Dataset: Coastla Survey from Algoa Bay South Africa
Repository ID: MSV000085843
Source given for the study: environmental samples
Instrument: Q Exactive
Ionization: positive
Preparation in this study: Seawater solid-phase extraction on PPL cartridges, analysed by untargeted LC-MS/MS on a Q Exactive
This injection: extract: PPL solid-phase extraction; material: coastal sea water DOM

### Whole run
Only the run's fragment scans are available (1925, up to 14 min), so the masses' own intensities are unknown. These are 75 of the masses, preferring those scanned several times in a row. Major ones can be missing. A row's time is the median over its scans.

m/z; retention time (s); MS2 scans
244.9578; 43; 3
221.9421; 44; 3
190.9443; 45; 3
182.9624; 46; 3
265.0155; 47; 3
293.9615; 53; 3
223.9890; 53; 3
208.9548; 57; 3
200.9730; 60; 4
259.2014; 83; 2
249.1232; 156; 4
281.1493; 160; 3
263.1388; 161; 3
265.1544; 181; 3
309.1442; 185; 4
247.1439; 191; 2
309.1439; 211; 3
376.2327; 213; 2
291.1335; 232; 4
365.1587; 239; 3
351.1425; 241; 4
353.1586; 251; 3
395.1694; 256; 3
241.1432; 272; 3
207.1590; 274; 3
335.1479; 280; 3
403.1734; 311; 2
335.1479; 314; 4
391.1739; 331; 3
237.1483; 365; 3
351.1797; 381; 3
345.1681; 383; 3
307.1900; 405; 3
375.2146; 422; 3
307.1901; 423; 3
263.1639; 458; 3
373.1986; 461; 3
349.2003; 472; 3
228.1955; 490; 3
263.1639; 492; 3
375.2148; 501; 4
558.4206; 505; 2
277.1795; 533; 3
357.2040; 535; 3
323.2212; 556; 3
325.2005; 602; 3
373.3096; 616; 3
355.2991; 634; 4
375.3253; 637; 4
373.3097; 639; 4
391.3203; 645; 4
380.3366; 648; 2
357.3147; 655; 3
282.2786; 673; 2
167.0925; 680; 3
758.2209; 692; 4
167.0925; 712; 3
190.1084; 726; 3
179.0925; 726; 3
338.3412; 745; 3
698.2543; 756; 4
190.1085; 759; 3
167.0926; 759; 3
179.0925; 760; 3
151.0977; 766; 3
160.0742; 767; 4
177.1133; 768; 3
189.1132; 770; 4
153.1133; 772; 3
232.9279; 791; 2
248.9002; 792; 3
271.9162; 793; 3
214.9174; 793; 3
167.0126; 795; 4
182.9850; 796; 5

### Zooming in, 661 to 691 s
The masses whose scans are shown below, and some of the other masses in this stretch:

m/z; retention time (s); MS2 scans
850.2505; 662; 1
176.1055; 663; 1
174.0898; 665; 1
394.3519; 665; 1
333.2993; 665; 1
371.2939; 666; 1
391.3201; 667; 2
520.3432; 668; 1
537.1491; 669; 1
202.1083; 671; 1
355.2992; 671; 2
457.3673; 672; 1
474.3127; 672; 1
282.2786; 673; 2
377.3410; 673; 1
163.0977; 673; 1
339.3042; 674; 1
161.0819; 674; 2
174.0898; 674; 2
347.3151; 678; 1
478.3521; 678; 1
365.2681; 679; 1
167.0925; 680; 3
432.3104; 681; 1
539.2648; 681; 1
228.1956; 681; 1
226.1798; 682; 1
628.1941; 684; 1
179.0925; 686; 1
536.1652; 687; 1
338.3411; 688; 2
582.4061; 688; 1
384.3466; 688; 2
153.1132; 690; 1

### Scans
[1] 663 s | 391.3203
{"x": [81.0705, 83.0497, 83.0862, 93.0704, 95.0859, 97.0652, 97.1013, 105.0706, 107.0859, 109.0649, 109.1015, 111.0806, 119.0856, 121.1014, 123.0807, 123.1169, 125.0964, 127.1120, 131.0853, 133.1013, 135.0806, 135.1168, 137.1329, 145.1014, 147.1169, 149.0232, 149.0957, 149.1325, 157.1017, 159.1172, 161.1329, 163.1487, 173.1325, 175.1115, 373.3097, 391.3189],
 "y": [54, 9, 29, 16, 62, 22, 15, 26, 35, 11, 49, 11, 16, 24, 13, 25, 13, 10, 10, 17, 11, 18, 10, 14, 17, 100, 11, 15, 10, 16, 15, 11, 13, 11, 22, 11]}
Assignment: Ion C25H43O3+, likely [M+H]+ of C25H42O3; structure open. Likely class: Prenol lipids.
Peak assignments:
- 81.0705 = C6H9+
- 83.0497 = C5H7O+
- 83.0862 = C6H11+
- 93.0704 = C7H9+
- 95.0859 = C7H11+
- 97.0652 = C6H9O+
- 97.1013 = C7H13+
- 105.0706 = C8H9+
- 107.0859 = C8H11+
- 109.0649 = C7H9O+
- 109.1015 = C8H13+
- 111.0806 = C7H11O+
- 119.0856 = C9H11+
- 123.0807 = C8H11O+
- 123.1169 = C9H15+
- 125.0964 = C8H13O+
- 127.1120 = C8H15O+
- 131.0853 = C10H11+
- 135.1168 = C10H15+
- 137.1329 = C10H17+
- 147.1169 = C11H15+
- 149.0957 = C10H13O+
- 149.1325 = C11H17+
- 157.1017 = C12H13+
- 161.1329 = C12H17+
- 163.1487 = C12H19+
- 173.1325 = C13H17+
- 175.1115 = C12H15O+
- 373.3097 = C25H41O2+ (H2O lost)
- 391.3189 = C25H43O3+ precursor

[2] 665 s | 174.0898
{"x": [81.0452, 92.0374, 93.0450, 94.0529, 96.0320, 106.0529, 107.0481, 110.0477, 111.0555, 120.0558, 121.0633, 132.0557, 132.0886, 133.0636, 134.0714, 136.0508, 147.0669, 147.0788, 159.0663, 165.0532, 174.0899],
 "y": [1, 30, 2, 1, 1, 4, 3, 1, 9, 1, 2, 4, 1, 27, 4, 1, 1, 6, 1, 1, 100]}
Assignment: Precursor loses HCN to 147.0788. Small ions: 134.0714 C7H8N3+, 132.0557 C7H6N3+.

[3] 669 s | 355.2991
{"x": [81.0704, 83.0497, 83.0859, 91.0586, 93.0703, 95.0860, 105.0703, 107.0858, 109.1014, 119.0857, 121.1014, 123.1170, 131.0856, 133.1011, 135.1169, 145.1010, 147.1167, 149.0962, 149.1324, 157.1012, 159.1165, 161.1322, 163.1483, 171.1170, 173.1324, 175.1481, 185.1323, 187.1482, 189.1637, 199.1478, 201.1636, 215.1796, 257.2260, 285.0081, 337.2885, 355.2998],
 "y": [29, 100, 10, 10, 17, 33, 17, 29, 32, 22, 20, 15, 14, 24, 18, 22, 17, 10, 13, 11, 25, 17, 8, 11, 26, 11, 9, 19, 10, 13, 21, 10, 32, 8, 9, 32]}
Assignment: Composition C25H39O+; not identified further.
Peak assignments:
- 81.0704 = C6H9+
- 83.0497 = C5H7O+
- 83.0859 = C6H11+
- 93.0703 = C7H9+
- 95.0860 = C7H11+
- 105.0703 = C8H9+
- 107.0858 = C8H11+
- 109.1014 = C8H13+
- 119.0857 = C9H11+
- 123.1170 = C9H15+
- 131.0856 = C10H11+
- 135.1169 = C10H15+
- 147.1167 = C11H15+
- 149.0962 = C10H13O+
- 149.1324 = C11H17+
- 157.1012 = C12H13+ (C13H26O lost)
- 161.1322 = C12H17+ (C13H22O lost)
- 163.1483 = C12H19+ (C13H20O lost)
- 171.1170 = C13H15+ (C12H24O lost)
- 173.1324 = C13H17+ (C12H22O lost)
- 175.1481 = C13H19+ (C12H20O lost)
- 185.1323 = C14H17+ (C11H22O lost)
- 187.1482 = C14H19+ (C11H20O lost)
- 189.1637 = C14H21+ (C11H18O lost)
- 199.1478 = C15H19+ (C10H20O lost)
- 201.1636 = C15H21+ (C10H18O lost)
- 215.1796 = C16H23+ (C9H16O lost)
- 257.2260 = C19H29+ (C6H10O lost)
- 337.2885 = C25H37+ (H2O lost)
- 355.2998 = C25H39O+ precursor

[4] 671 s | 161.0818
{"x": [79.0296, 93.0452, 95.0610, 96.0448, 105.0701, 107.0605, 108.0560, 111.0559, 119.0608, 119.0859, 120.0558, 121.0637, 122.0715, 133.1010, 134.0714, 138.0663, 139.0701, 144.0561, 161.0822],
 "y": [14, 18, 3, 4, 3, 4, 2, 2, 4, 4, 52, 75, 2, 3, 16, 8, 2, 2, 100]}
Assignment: Composition C8H9N4+; not identified further.
Peak assignments:
- 79.0296 = C4H3N2+ (C4H6N2 lost)
- 93.0452 = C5H5N2+ (C3H4N2 lost)
- 95.0610 = C5H7N2+ (C3H2N2 lost)
- 107.0605 = C6H7N2+ (C2H2N2 lost)
- 119.0608 = C7H7N2+ (CH2N2 lost)
- 120.0558 = C6H6N3+ (C2H3N lost)
- 121.0637 = C6H7N3+•
- 134.0714 = C7H8N3+ (HCN lost)
- 161.0822 = C8H9N4+ precursor

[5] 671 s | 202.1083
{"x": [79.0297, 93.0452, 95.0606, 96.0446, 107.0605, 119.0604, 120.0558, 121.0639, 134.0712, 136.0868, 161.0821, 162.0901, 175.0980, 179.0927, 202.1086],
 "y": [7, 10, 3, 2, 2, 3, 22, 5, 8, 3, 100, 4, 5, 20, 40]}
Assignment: Composition C10H12N5+; not identified further.
Peak assignments:
- 79.0297 = C4H3N2+ (C6H9N3 lost)
- 93.0452 = C5H5N2+ (C5H7N3 lost)
- 120.0558 = C6H6N3+ (C4H6N2 lost)
- 134.0712 = C7H8N3+ (C3H4N2 lost)
- 161.0821 = C8H9N4+ (C2H3N lost)
- 175.0980 = C9H11N4+ (HCN lost)
- 202.1086 = C10H12N5+ precursor

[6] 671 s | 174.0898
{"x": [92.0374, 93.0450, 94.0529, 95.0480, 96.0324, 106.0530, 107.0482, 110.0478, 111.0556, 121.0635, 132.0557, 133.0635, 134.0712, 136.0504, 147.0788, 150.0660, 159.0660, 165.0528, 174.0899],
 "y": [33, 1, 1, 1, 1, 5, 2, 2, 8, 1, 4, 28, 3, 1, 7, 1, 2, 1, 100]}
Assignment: Precursor loses HCN to 147.0788. Small ions: 134.0712 C7H8N3+, 132.0557 C7H6N3+.

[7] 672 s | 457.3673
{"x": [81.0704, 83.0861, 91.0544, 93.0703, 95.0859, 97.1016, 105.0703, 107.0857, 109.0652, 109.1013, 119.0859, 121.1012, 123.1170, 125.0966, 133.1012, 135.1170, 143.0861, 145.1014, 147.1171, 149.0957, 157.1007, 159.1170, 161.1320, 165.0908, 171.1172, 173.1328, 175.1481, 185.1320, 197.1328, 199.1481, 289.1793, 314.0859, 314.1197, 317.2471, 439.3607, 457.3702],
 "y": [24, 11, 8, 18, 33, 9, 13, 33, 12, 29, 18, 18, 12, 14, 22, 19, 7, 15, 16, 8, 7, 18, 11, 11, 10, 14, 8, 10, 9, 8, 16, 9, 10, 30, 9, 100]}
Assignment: Ion C30H49O3+, likely [M+H]+ of C30H48O3; structure open.
Peak assignments:
- 81.0704 = C6H9+
- 83.0861 = C6H11+
- 91.0544 = C7H7+
- 93.0703 = C7H9+
- 95.0859 = C7H11+
- 97.1016 = C7H13+
- 105.0703 = C8H9+
- 107.0857 = C8H11+
- 109.0652 = C7H9O+
- 109.1013 = C8H13+
- 119.0859 = C9H11+
- 123.1170 = C9H15+
- 125.0966 = C8H13O+
- 135.1170 = C10H15+
- 143.0861 = C11H11+
- 147.1171 = C11H15+
- 149.0957 = C10H13O+
- 157.1007 = C12H13+
- 161.1320 = C12H17+
- 165.0908 = C10H13O2+
- 171.1172 = C13H15+
- 173.1328 = C13H17+
- 175.1481 = C13H19+
- 185.1320 = C14H17+
- 197.1328 = C15H17+
- 199.1481 = C15H19+
- 317.2471 = C21H33O2+ (C9H16O lost)
- 457.3702 = C30H49O3+ precursor

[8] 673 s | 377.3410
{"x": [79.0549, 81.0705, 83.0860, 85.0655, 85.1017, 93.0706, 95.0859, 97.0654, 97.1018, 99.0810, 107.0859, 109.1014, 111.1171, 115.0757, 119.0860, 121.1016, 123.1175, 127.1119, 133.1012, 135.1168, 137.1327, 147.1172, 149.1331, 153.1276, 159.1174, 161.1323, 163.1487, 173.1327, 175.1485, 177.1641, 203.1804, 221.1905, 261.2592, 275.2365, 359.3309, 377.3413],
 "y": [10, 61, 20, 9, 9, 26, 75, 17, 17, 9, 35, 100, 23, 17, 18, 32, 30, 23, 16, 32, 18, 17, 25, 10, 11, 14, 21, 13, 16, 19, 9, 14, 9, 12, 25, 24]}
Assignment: Probably FA 25:3, C25H44O2, as [M+H]+.
Peak assignments:
- 79.0549 = C6H7+
- 81.0705 = C6H9+
- 83.0860 = C6H11+
- 85.0655 = C5H9O+
- 85.1017 = C6H13+
- 93.0706 = C7H9+
- 95.0859 = C7H11+
- 97.0654 = C6H9O+
- 97.1018 = C7H13+
- 99.0810 = C6H11O+
- 107.0859 = C8H11+
- 109.1014 = C8H13+
- 111.1171 = C8H15+
- 115.0757 = C6H11O2+
- 119.0860 = C9H11+
- 123.1175 = C9H15+
- 127.1119 = C8H15O+
- 135.1168 = C10H15+
- 137.1327 = C10H17+
- 147.1172 = C11H15+
- 149.1331 = C11H17+
- 153.1276 = C10H17O+
- 161.1323 = C12H17+
- 163.1487 = C12H19+
- 173.1327 = C13H17+
- 175.1485 = C13H19+
- 177.1641 = C13H21+
- 203.1804 = C15H23+ (C10H22O2 lost)
- 221.1905 = C15H25O+ (C10H20O lost)
- 275.2365 = C19H31O+ (C6H14O lost)
- 359.3309 = C25H43O+ (H2O lost)
- 377.3413 = C25H45O2+ precursor

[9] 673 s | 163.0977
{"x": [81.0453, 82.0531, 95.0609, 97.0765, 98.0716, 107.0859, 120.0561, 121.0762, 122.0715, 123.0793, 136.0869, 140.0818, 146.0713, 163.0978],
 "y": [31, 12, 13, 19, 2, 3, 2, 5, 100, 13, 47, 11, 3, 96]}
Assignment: Composition C8H11N4+; not identified further.
Peak assignments:
- 81.0453 = C4H5N2+ (C4H6N2 lost)
- 95.0609 = C5H7N2+ (C3H4N2 lost)
- 97.0765 = C5H9N2+ (C3H2N2 lost)
- 121.0762 = C7H9N2+ (CH2N2 lost)
- 122.0715 = C6H8N3+ (C2H3N lost)
- 123.0793 = C6H9N3+•
- 136.0869 = C7H10N3+ (HCN lost)
- 163.0978 = C8H11N4+ precursor

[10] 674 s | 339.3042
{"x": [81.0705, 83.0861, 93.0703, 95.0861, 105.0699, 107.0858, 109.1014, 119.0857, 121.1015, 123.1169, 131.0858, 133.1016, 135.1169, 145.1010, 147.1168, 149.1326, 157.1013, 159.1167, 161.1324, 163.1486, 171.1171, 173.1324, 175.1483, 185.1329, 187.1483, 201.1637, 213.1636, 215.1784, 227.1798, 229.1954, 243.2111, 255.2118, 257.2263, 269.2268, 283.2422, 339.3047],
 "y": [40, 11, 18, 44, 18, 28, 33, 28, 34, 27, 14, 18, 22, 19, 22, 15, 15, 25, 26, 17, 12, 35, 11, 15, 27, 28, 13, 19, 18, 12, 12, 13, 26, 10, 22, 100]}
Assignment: Best ion formula, uncertain: C25H39+.
Chance of each structure for C25H42O2 [M+H-2H2O]+:
- CC(=CCCC(C)C1CCC2(C)CC3(O)C(C)CCC3C(C)=CCC12)CO 0.11
- CC(=CCCC(C)C1(O)CCC(C)=CCC=C(C)CCC=C(C)CC1)CO 0.04
- not listed 0.85
Peak assignments:
- 81.0705 = C6H9+
- 83.0861 = C6H11+
- 93.0703 = C7H9+
- 95.0861 = C7H11+
- 105.0699 = C8H9+
- 107.0858 = C8H11+
- 109.1014 = C8H13+
- 119.0857 = C9H11+
- 123.1169 = C9H15+
- 131.0858 = C10H11+
- 135.1169 = C10H15+
- 147.1168 = C11H15+ (C14H24 lost)
- 149.1326 = C11H17+ (C14H22 lost)
- 157.1013 = C12H13+ (C13H26 lost)
- 161.1324 = C12H17+ (C13H22 lost)
- 163.1486 = C12H19+ (C13H20 lost)
- 171.1171 = C13H15+ (C12H24 lost)
- 173.1324 = C13H17+ (C12H22 lost)
- 175.1483 = C13H19+ (C12H20 lost)
- 185.1329 = C14H17+ (C11H22 lost)
- 187.1483 = C14H19+ (C11H20 lost)
- 201.1637 = C15H21+ (C10H18 lost)
- 213.1636 = C16H21+ (C9H18 lost)
- 227.1798 = C17H23+ (C8H16 lost)
- 229.1954 = C17H25+ (C8H14 lost)
- 243.2111 = C18H27+ (C7H12 lost)
- 255.2118 = C19H27+ (C6H12 lost)
- 257.2263 = C19H29+ (C6H10 lost)
- 269.2268 = C20H29+ (C5H10 lost)
- 283.2422 = C21H31+ (C4H8 lost)
- 339.3047 = C25H39+ precursor

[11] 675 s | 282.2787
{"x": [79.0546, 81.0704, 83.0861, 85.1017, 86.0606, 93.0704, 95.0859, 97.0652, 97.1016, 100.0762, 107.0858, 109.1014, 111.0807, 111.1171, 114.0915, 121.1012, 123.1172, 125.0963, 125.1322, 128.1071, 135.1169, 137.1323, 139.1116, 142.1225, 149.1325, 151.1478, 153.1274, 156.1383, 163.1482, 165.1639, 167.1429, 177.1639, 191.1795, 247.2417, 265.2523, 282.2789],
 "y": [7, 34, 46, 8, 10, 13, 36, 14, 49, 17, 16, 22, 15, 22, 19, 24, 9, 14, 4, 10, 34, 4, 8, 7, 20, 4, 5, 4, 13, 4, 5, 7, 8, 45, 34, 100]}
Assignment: A weak lead: FA 18:1 amide, C18H35NO, [M+H]+.
Peak assignments:
- 79.0546 = C6H7+
- 81.0704 = C6H9+
- 83.0861 = C6H11+ (C12H25NO lost)
- 85.1017 = C6H13+ (C12H23NO lost)
- 86.0606 = C4H8NO+ (C14H28 lost)
- 93.0704 = C7H9+
- 95.0859 = C7H11+ (C11H25NO lost)
- 97.0652 = C6H9O+ (C12H27N lost)
- 97.1016 = C7H13+ (C11H23NO lost)
- 100.0762 = C5H10NO+ (C13H26 lost)
- 107.0858 = C8H11+
- 109.1014 = C8H13+ (C10H23NO lost)
- 111.0807 = C7H11O+ (C11H25N lost)
- 111.1171 = C8H15+ (C10H21NO lost)
- 114.0915 = C6H12NO+ (C12H24 lost)
- 123.1172 = C9H15+ (C9H21NO lost)
- 125.0963 = C8H13O+ (C10H23N lost)
- 125.1322 = C9H17+ (C9H19NO lost)
- 128.1071 = C7H14NO+ (C11H22 lost)
- 135.1169 = C10H15+
- 137.1323 = C10H17+ (C8H19NO lost)
- 139.1116 = C9H15O+ (C9H21N lost)
- 142.1225 = C8H16NO+ (C10H20 lost)
- 149.1325 = C11H17+
- 151.1478 = C11H19+ (C7H17NO lost)
- 153.1274 = C10H17O+ (C8H19N lost)
- 156.1383 = C9H18NO+ (C9H18 lost)
- 165.1639 = C12H21+ (C6H15NO lost)
- 167.1429 = C11H19O+ (C7H17N lost)
- 247.2417 = C18H31+ (H2O + NH3 lost)
- 265.2523 = C18H33O+ (NH3 lost)
- 282.2789 = C18H36NO+ precursor

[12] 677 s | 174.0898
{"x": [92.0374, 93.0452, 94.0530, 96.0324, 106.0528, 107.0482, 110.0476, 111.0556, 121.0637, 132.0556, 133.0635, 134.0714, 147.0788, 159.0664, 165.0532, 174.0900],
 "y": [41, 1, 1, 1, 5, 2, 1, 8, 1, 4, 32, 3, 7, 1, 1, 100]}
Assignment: Precursor loses HCN to 147.0788. Small ions: 134.0714 C7H8N3+, 132.0556 C7H6N3+.

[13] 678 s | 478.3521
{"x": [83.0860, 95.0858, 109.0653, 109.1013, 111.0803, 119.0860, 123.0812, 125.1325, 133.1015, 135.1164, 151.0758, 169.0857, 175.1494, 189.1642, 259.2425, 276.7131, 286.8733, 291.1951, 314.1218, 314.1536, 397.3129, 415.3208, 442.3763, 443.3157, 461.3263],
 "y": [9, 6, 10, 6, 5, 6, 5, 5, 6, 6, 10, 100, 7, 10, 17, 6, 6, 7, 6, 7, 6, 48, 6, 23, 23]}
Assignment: Composition C28H48NO5+; not identified further.
Peak assignments:
- 83.0860 = C6H11+
- 95.0858 = C7H11+
- 109.0653 = C7H9O+
- 109.1013 = C8H13+
- 111.0803 = C7H11O+
- 119.0860 = C9H11+
- 123.0812 = C8H11O+
- 125.1325 = C9H17+
- 135.1164 = C10H15+
- 151.0758 = C9H11O2+
- 169.0857 = C9H13O3+
- 175.1494 = C13H19+
- 189.1642 = C14H21+
- 259.2425 = C19H31+
- 291.1951 = C18H27O3+ (C10H21NO2 lost)
- 415.3208 = C27H43O3+ (CH5NO2 lost)
- 443.3157 = C28H43O4+ (H2O + NH3 lost)
- 461.3263 = C28H45O5+ (NH3 lost)

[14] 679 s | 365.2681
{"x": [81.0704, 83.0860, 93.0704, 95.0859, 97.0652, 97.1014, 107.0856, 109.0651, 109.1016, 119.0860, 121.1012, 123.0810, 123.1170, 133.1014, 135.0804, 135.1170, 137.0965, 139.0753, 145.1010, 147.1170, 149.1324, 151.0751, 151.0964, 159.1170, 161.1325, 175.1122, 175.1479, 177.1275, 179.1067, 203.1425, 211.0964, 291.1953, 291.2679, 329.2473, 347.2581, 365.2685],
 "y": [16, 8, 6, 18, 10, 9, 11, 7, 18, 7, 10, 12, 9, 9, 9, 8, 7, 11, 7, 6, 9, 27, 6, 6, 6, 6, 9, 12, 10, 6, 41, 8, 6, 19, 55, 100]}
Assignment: Composition C22H37O4+; not identified further.
Peak assignments:
- 81.0704 = C6H9+
- 83.0860 = C6H11+
- 93.0704 = C7H9+
- 95.0859 = C7H11+
- 97.0652 = C6H9O+
- 97.1014 = C7H13+
- 107.0856 = C8H11+
- 109.0651 = C7H9O+
- 109.1016 = C8H13+
- 119.0860 = C9H11+
- 123.0810 = C8H11O+
- 123.1170 = C9H15+
- 135.1170 = C10H15+
- 137.0965 = C9H13O+
- 139.0753 = C8H11O2+
- 147.1170 = C11H15+
- 149.1324 = C11H17+
- 151.0751 = C9H11O2+
- 151.0964 = C6H15O4+
- 161.1325 = C12H17+
- 175.1122 = C12H15O+ (C10H22O3 lost)
- 175.1479 = C13H19+ (C9H18O4 lost)
- 177.1275 = C12H17O+ (C10H20O3 lost)
- 179.1067 = C11H15O2+ (C11H22O2 lost)
- 203.1425 = C14H19O+ (C8H18O3 lost)
- 211.0964 = C11H15O4+ (C11H22 lost)
- 291.1953 = C18H27O3+ (C4H10O lost)
- 291.2679 = C20H35O+ (C2H2O3 lost)
- 329.2473 = C22H33O2+ (2 H2O lost)
- 347.2581 = C22H35O3+ (H2O lost)
- 365.2685 = C22H37O4+ precursor

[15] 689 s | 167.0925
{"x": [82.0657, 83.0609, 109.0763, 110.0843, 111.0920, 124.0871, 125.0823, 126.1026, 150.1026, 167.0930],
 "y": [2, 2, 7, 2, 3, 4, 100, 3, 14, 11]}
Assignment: Ion C7H11N4O+, likely [M+H]+ of C7H10N4O; structure open. Likely class: Organonitrogen compounds.
Chance of each structure for C7H10N4O [M+H]+:
- CC(=O)Nc1nc(C)nc(C)n1 (in silico) 0.09
- CC(=O)Nc1nnc(C)c(C)n1 (in silico) 0.05
- N-(4-amino-2-methylpyrimidin-5-yl)acetamide, CC(=O)Nc1cnc(C)nc1N 0.04
- not listed 0.82
Peak assignments:
- 109.0763 = C6H9N2+ (CH2N2O lost)
- 125.0823 = C5H9N4+ (C2H2O lost)
- 167.0930 = C7H11N4O+ precursor

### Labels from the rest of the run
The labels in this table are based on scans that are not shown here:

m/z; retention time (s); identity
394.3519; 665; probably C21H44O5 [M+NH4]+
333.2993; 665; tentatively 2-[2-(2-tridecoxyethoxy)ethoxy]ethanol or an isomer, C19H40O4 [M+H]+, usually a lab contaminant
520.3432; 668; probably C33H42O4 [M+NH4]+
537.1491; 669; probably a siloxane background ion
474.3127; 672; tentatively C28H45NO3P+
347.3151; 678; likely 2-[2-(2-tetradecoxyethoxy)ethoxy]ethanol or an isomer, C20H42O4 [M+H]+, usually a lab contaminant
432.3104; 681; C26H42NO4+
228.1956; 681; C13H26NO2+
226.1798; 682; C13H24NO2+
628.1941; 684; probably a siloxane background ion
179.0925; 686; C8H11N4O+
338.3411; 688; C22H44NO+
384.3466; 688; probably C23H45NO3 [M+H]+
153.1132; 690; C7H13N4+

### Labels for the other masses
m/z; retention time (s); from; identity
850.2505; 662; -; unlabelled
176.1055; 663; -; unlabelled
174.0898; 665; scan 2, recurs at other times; unlabelled (perhaps background, or a peak's tail)
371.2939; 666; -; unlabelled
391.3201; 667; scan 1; probably C25H42O3 [M+H]+
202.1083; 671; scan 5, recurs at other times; C10H12N5+ (perhaps background, or a peak's tail)
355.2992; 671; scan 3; C25H39O+
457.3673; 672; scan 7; probably C30H48O3 [M+H]+
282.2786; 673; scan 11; tentatively FA 18:1 amide, C18H35NO [M+H]+, usually a lab contaminant
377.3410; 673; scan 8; likely FA 25:3, C25H44O2 [M+H]+
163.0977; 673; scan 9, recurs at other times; C8H11N4+ (perhaps background, or a peak's tail)
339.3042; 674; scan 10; tentatively C25H39+
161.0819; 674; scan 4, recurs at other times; C8H9N4+ (perhaps background, or a peak's tail)
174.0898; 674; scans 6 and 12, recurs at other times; unlabelled (perhaps background, or a peak's tail)
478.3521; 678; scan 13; C28H48NO5+
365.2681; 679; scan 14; C22H37O4+
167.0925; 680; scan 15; probably C7H10N4O [M+H]+
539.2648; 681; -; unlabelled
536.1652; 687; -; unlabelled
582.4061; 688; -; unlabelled